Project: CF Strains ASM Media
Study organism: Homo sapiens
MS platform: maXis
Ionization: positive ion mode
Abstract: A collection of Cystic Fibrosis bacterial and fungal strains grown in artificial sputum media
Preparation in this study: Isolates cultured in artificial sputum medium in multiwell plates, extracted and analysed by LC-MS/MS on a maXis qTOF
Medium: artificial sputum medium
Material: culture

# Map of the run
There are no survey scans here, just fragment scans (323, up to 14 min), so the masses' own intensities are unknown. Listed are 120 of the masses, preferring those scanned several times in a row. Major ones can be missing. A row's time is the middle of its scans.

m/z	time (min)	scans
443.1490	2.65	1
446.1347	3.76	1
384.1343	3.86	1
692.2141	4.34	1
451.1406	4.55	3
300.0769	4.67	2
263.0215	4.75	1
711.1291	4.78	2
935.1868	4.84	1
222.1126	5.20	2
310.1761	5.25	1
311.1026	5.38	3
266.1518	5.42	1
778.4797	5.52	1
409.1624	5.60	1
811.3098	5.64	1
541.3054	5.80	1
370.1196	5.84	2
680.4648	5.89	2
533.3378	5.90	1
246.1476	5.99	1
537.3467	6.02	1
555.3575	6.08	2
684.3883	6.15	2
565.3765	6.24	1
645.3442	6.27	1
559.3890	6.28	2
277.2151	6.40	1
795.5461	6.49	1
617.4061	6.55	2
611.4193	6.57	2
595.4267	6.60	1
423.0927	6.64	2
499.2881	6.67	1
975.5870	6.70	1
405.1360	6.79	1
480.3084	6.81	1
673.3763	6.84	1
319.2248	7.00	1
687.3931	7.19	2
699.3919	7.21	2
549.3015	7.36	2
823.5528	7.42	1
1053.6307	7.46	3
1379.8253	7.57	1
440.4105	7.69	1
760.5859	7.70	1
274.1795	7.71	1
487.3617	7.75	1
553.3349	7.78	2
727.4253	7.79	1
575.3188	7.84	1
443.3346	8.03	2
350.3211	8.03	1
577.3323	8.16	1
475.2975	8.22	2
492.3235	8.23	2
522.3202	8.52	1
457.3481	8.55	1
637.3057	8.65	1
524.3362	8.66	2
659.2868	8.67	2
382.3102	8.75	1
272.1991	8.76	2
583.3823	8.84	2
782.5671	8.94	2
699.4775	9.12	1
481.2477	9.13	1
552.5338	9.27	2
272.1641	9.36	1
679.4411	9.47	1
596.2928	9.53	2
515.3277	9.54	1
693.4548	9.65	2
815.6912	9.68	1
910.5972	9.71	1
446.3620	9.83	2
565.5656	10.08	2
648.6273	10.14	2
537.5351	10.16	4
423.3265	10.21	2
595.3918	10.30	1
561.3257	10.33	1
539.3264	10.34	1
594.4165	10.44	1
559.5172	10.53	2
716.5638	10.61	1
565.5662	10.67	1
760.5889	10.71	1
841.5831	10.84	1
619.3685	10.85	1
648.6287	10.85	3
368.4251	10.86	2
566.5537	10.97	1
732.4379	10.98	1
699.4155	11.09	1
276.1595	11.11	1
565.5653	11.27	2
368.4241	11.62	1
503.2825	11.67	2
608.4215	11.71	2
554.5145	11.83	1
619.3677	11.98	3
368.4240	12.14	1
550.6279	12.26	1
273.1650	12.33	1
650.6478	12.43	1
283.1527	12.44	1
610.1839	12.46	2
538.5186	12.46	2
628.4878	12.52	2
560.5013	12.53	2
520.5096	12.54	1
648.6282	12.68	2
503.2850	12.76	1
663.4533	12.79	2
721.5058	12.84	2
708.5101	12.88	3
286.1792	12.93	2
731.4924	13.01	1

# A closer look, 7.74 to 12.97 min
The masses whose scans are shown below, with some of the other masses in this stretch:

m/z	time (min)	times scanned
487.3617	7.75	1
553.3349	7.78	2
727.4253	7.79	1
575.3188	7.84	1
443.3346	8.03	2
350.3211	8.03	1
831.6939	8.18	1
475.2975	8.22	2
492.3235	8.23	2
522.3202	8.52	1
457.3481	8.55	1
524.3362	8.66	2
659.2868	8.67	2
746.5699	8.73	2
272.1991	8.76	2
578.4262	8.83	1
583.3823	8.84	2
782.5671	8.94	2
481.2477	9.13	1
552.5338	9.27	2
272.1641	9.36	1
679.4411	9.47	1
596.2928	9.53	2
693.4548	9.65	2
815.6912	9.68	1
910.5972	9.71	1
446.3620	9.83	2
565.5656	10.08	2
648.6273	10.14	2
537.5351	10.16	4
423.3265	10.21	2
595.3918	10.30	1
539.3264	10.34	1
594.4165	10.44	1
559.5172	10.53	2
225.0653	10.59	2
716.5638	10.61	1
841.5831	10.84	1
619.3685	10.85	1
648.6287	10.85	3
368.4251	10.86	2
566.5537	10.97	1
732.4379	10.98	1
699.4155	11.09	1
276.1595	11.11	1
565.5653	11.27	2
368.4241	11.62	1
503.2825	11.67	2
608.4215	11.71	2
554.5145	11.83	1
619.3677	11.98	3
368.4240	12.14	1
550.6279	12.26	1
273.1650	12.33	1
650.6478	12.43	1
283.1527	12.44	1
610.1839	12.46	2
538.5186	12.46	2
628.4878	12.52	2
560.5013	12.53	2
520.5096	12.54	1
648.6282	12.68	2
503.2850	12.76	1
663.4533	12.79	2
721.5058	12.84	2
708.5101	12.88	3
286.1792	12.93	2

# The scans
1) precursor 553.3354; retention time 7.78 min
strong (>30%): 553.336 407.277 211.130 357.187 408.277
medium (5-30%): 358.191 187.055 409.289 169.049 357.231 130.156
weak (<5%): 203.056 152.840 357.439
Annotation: Ion formula probably C28H50NaO9+. This ion alone may not settle the call.
Peaks: 169.049 = C8H9O4+; 203.056 = C8H11O6+; 211.130 = C10H20NaO3+; 357.187 = C16H30NaO7+ (loss of C12H20O2); 407.277 = C22H40NaO5+ (loss of C6H10O4); 553.336 = C28H50NaO9+ (precursor)

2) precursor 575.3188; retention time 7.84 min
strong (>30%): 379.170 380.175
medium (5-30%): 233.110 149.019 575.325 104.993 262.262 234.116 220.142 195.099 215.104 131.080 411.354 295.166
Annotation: Ion formula probably C30H48NaO9+.
Peaks: 104.993 = C4H2NaO2+; 195.099 = C9H16NaO3+; 215.104 = C12H16NaO2+; 295.166 = C18H24NaO2+; 379.170 = C18H28NaO7+ (loss of C12H20O2); 575.325 = C30H48NaO9+ (precursor)

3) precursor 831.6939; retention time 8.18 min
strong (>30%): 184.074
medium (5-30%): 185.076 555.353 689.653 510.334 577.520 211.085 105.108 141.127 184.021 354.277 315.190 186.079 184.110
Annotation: Ion formula probably C47H96N2O7P+.
Peaks: 141.127 = C9H17O+; 184.110 = C6H19NO3P+

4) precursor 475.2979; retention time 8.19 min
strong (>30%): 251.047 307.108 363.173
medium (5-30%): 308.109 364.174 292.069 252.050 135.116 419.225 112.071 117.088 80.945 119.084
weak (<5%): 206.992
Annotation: C28H44O4P+; most likely C28H43O4P as [M+H]+. No structure assigned. Class: Organic phosphoric acids and derivatives.
Peaks: 119.084 = C9H11+; 135.116 = C10H15+; 307.108 = C16H20O4P+ (loss of C12H24); 363.173 = C20H28O4P+ (loss of C8H16)

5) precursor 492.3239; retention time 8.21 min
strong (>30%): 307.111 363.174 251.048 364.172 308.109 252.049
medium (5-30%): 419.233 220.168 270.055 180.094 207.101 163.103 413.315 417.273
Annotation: Appears at about the same time as scan 4, and the two masses fit one molecule, C28H43O4P, as [M+H]+ there and [M+NH4]+ here. Going by this scan only: Ion formula probably C30H42N3O3+. A better scan would help confirm this. Some main peaks are unassigned, so the spectrum may be mixed.

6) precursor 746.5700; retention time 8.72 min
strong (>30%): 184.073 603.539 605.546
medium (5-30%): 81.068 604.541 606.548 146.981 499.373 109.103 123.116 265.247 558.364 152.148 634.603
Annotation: Composition C41H81NO8P+; not identified further. Class: Glycerophospholipids.
Peaks: 123.116 = C9H15+; 184.073 = C5H15NO4P+; 499.373 = C25H56O7P+; 603.539 = C39H71O4+

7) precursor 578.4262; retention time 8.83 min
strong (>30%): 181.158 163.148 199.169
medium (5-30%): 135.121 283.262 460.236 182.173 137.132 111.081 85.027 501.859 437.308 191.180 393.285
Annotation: Low-mass fragments fit 163.148 C12H19+. Formula: undetermined. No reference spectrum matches.

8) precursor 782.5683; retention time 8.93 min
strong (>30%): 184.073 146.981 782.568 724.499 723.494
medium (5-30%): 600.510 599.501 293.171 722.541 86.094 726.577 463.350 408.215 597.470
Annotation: Tentatively the lipid PC 36:3;O (C44H82NO9P, [M+H-H2O]+).
Peaks: 184.073 = C5H15NO4P+; 599.501 = C39H67O4+ (loss of C5H14NO4P); 723.494 = C41H72O8P+ (loss of C3H9N); 726.577 = C42H81NO6P+ (loss of C2O2); 782.568 = C44H81NO8P+ (precursor)

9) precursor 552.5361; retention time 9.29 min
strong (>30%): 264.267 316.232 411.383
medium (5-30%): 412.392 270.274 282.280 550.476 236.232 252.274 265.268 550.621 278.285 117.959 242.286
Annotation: Cer 18:1;O2/17:0, C35H69NO3, [M+H]+; ceramide by its class-specific fragments.
Peaks: 242.286 = C16H36N+; 264.267 = C18H34N+; 278.285 = C19H36N+; 282.280 = C18H36NO+; 411.383 = C26H51O3+ (loss of C9H19N)

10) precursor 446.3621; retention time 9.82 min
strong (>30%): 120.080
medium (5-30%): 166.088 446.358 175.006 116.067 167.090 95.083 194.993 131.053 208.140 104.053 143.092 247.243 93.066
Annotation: C28H48NO3+; most likely C28H47NO3 as [M+H]+. No structure assigned.
Chance of each structure for C28H47NO3 [M+H]+: 2-(nonadecanoylamino)-3-phenylpropanoic acid, CCCCCCCCCCCCCCCCCCC(=O)NC(Cc1ccccc1)C(=O)O (in silico) (0.08); methyl (2S)-2-(octadecanoylamino)-3-phenylpropanoate, CCCCCCCCCCCCCCCCCC(=O)NC(Cc1ccccc1)C(=O)OC (in silico) (0.05); none of these (0.87)
Peaks: 120.080 = C8H10N+; 247.243 = C18H31+ (loss of C10H17NO3)

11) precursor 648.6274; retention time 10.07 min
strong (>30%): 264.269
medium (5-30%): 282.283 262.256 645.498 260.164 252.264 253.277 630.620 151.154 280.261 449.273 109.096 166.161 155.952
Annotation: Likely the lipid Cer 42:2;O2 (C42H81NO3, [M+H]+).
Peaks: 264.269 = C18H34N+; 630.620 = C42H80NO2+ (loss of H2O)

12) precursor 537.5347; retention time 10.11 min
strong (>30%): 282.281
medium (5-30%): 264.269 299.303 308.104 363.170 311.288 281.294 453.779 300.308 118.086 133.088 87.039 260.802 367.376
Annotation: Ion formula probably C34H69N2O2+. A better scan would help confirm this.
Chance of each structure for C34H68N2O2 [M+H]+: N-[2-(hexadecanoylamino)ethyl]hexadecanamide, CCCCCCCCCCCCCCCC(=O)NCCNC(=O)CCCCCCCCCCCCCCC (0.24); none of these (0.76)
Peaks: 118.086 = C5H12NO2+; 264.269 = C18H34N+; 281.294 = C18H37N2+; 282.281 = C18H36NO+; 299.303 = C18H39N2O+

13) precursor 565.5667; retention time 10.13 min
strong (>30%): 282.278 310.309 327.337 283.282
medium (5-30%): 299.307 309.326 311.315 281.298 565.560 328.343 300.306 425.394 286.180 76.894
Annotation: Ion formula probably C36H73N2O2+.
Chance of each structure for C36H72N2O2 [M+H]+: N-[2-(hexadecanoylamino)ethyl]octadecanamide, CCCCCCCCCCCCCCCCCC(=O)NCCNC(=O)CCCCCCCCCCCCCCC (0.25); N-[4-(hexadecanoylamino)butyl]hexadecanamide, CCCCCCCCCCCCCCCC(=O)NCCCCNC(=O)CCCCCCCCCCCCCCC (0.23); none of these (0.52)
Peaks: 282.278 = C18H36NO+; 299.307 = C18H39N2O+; 309.326 = C20H41N2+; 310.309 = C20H40NO+; 327.337 = C20H43N2O+; 565.560 = C36H73N2O2+ (precursor)

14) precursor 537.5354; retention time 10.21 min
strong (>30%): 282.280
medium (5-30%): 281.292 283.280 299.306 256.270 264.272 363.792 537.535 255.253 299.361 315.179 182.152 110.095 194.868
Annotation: Ion formula probably C34H69N2O2+.
Chance of each structure for C34H68N2O2 [M+H]+: N-[2-(hexadecanoylamino)ethyl]hexadecanamide, CCCCCCCCCCCCCCCC(=O)NCCNC(=O)CCCCCCCCCCCCCCC (0.38); 2-hexyl-N-[2-(2-hexyldecanoylamino)ethyl]decanamide, CCCCCCCCC(CCCCCC)C(=O)NCCNC(=O)C(CCCCCC)CCCCCCCC (0.04); none of these (0.58)
Peaks: 110.095 = C7H12N+; 282.280 = C18H36NO+; 299.306 = C18H39N2O+; 537.535 = C34H69N2O2+ (precursor)

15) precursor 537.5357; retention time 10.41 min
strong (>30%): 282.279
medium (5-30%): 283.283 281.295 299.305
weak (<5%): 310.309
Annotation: Tentatively N-[2-(hexadecanoylamino)ethyl]hexadecanamide, CCCCCCCCCCCCCCCC(=O)NCCNC(=O)CCCCCCCCCCCCCCC or a related isomer (C34H68N2O2, [M+H]+). Class: Fatty Acyls.
Peaks: 281.295 = C18H37N2+; 282.279 = C18H36NO+; 299.305 = C18H39N2O+; 310.309 = C20H40NO+

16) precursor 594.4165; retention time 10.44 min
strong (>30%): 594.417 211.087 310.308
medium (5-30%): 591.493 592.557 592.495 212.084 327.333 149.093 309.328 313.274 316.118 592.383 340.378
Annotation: Formula: undetermined. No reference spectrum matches.

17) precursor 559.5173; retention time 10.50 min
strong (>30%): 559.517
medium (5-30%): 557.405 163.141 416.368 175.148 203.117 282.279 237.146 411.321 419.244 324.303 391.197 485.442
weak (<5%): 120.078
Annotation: Ion formula probably C34H68N2NaO2+. This ion alone may not settle the call.

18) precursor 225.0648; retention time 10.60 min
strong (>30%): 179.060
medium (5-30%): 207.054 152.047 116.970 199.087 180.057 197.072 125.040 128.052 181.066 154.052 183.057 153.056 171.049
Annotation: C13H9N2O2+; most likely C13H8N2O2 as [M+H]+. No structure assigned.
Chance of each structure for C13H8N2O2 [M+H]+: phenazine-1-carboxylic acid, O=C(O)c1cccc2nc3ccccc3nc12 (0.43); none of these (0.57)
Peaks: 179.060 = C12H7N2+ (loss of CH2O2); 183.057 = C11H7N2O+ (loss of C2H2O); 197.072 = C12H9N2O+ (loss of CO); 207.054 = C13H7N2O+ (loss of H2O)

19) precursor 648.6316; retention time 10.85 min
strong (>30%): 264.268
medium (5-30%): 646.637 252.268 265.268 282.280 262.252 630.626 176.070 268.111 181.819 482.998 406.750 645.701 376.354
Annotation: ceramide; Cer 18:1;O2/24:1; C42H81NO3; [M+H]+. Double-bond positions are not determined.
Peaks: 252.268 = C17H34N+; 262.252 = C18H32N+; 264.268 = C18H34N+; 282.280 = C18H36NO+

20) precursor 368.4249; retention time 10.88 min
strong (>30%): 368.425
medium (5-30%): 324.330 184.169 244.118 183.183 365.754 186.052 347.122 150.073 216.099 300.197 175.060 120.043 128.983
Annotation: Ion formula probably C25H54N+.

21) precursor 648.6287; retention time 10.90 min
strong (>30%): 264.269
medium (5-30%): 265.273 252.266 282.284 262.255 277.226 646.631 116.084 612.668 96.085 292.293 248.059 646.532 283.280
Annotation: Likely the lipid Cer 42:2;O2 (C42H81NO3, [M+H]+). Some main peaks are unassigned, so the spectrum may be mixed.

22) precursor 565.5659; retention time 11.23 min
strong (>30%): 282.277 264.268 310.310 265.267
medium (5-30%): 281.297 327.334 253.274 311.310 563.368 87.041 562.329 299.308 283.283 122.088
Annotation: Ion formula probably C36H73N2O2+. A better scan would help confirm this. Some main peaks are unassigned, so the spectrum may be mixed.

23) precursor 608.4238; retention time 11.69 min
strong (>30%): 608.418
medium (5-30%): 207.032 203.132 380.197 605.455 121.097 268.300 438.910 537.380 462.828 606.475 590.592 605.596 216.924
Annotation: Ion formula probably C38H55N3NaO2+. This ion alone may not settle the call.

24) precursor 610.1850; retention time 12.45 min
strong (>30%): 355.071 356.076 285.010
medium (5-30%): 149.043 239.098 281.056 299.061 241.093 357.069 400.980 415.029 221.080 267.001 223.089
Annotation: Reads as siloxane background ion. A better scan would help confirm this.

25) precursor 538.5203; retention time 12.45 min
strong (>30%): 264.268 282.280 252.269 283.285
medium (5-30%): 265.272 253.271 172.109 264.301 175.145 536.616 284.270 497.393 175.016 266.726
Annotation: ceramide; Cer 18:1;O2/16:0; C34H67NO3; [M+H]+.
Peaks: 252.269 = C17H34N+; 264.268 = C18H34N+; 282.280 = C18H36NO+

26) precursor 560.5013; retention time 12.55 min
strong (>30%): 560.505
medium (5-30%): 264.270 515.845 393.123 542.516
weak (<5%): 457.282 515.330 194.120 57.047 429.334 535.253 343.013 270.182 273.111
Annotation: Comes out with scan 25, and the two masses fit one molecule, C34H67NO3, as [M+H]+ there and [M+Na]+ here. That would make the ion C34H67NNaO3+.

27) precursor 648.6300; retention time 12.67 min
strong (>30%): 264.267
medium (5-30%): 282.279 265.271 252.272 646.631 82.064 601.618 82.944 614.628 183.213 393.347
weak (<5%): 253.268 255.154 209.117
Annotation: Level 3: Cer 18:1;O2/24:1 | C42H81NO3 | [M+H]+.
Peaks: 209.117 = C12H17O3+; 264.267 = C18H34N+; 282.279 = C18H36NO+

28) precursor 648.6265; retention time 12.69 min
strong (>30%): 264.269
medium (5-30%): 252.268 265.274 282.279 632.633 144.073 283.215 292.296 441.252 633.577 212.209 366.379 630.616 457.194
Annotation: Fragments are those of a ceramide. Mass fits Cer 18:1;O2/24:1, C42H81NO3, as [M+H]+.
Peaks: 252.268 = C17H34N+; 264.269 = C18H34N+; 282.279 = C18H36NO+; 630.616 = C42H80NO2+ (loss of H2O)

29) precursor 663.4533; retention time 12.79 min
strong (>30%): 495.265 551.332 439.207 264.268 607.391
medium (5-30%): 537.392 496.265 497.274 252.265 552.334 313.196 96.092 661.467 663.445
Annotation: Tentatively Tris(2,4-di-tert-butylphenyl)phosphate, CC(C)(C)c1ccc(OP(=O)(Oc2ccc(C(C)(C)C)cc2C(C)(C)C)Oc2ccc(C(C)(C)C)cc2C(C)(C)C)c(C(C)(C)C)c1 or a related isomer (C42H63O4P, [M+H]+).

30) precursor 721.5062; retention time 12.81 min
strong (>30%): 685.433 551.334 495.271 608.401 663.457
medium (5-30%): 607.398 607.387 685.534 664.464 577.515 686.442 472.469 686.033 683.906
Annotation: Ion formula probably C44H70N2O4P+. This ion alone may not settle the call.

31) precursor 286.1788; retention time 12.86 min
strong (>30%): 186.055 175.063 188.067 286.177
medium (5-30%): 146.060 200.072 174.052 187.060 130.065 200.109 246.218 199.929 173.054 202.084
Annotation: C18H24NO2+; most likely C18H23NO2 as [M+H]+. No structure assigned. A better scan would help confirm this.
Peaks: 130.065 = C9H8N+ (loss of C9H16O2); 146.060 = C9H8NO+ (loss of C9H16O); 186.055 = C11H8NO2+ (loss of C7H16); 200.072 = C12H10NO2+ (loss of C6H14); 200.109 = C13H14NO+ (loss of C5H10O); 286.177 = C18H24NO2+ (precursor)

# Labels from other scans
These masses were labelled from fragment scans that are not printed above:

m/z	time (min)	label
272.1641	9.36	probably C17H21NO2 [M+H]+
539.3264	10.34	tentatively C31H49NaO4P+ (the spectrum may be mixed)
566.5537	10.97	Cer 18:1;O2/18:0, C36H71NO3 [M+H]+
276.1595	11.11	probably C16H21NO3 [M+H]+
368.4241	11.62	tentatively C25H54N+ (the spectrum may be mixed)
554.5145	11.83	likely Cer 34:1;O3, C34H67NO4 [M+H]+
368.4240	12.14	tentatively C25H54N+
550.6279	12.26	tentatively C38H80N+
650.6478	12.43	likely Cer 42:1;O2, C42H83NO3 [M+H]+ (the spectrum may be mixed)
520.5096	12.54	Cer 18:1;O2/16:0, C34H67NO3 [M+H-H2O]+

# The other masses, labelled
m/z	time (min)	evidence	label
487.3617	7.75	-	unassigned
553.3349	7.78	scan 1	tentatively C28H50NaO9+
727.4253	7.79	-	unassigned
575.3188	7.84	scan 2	tentatively C30H48NaO9+
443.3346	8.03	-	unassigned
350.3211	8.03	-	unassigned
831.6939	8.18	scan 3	tentatively C47H96N2O7P+
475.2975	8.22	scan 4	probably C28H43O4P [M+H]+
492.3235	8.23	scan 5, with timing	tentatively C30H42N3O3+ (the spectrum may be mixed), though it may just be [M+NH4]+ of the molecule that gives 475.2975 (C28H43O4P)
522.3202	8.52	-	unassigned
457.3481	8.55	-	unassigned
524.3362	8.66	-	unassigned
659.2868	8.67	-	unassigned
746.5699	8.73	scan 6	C41H81NO8P+
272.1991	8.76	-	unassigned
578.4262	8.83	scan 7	unassigned
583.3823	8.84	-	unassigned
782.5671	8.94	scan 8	tentatively PC 36:3;O, C44H82NO9P [M+H-H2O]+
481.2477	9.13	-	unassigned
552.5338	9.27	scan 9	Cer 18:1;O2/17:0, C35H69NO3 [M+H]+
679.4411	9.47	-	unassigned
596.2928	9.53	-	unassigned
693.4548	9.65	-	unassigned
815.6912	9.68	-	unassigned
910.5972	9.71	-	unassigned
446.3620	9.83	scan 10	probably C28H47NO3 [M+H]+
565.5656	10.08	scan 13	tentatively C36H73N2O2+
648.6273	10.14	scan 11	likely Cer 42:2;O2, C42H81NO3 [M+H]+
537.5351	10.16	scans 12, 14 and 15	tentatively N-[2-(hexadecanoylamino)ethyl]hexadecanamide or an isomer, C34H68N2O2 [M+H]+, usually a lab contaminant
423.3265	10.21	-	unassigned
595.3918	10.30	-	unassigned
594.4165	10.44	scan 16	unassigned
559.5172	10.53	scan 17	tentatively C34H68N2NaO2+
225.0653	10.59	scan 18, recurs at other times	probably C13H8N2O2 [M+H]+ (perhaps background, or a peak's tail)
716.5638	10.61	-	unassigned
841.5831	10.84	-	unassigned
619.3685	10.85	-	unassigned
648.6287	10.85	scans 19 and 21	Cer 18:1;O2/24:1, C42H81NO3 [M+H]+
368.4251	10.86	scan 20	tentatively C25H54N+
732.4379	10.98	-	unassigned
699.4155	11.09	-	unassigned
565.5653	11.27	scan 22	tentatively C36H73N2O2+ (the spectrum may be mixed)
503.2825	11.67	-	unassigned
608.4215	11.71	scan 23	tentatively C38H55N3NaO2+
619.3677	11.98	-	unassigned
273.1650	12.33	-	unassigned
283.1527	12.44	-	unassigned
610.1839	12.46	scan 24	probably a siloxane background ion
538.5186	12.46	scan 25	Cer 18:1;O2/16:0, C34H67NO3 [M+H]+
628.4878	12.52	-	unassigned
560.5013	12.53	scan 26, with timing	probably [M+Na]+ of the molecule that gives 538.5186 (Cer 18:1;O2/16:0)
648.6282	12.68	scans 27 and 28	Cer 18:1;O2/24:1, C42H81NO3 [M+H]+
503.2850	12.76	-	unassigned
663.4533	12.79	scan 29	tentatively Tris(2,4-di-tert-butylphenyl)phosphate or an isomer, C42H63O4P [M+H]+, usually a lab contaminant
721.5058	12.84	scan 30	tentatively C44H70N2O4P+
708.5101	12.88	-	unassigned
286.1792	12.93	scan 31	probably C18H23NO2 [M+H]+

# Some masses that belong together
- At 12.46 min, 2 masses probably come from one molecule, Cer 18:1;O2/16:0 (C34H67NO3): 538.5186 [M+H]+ and 560.5013 [M+Na]+.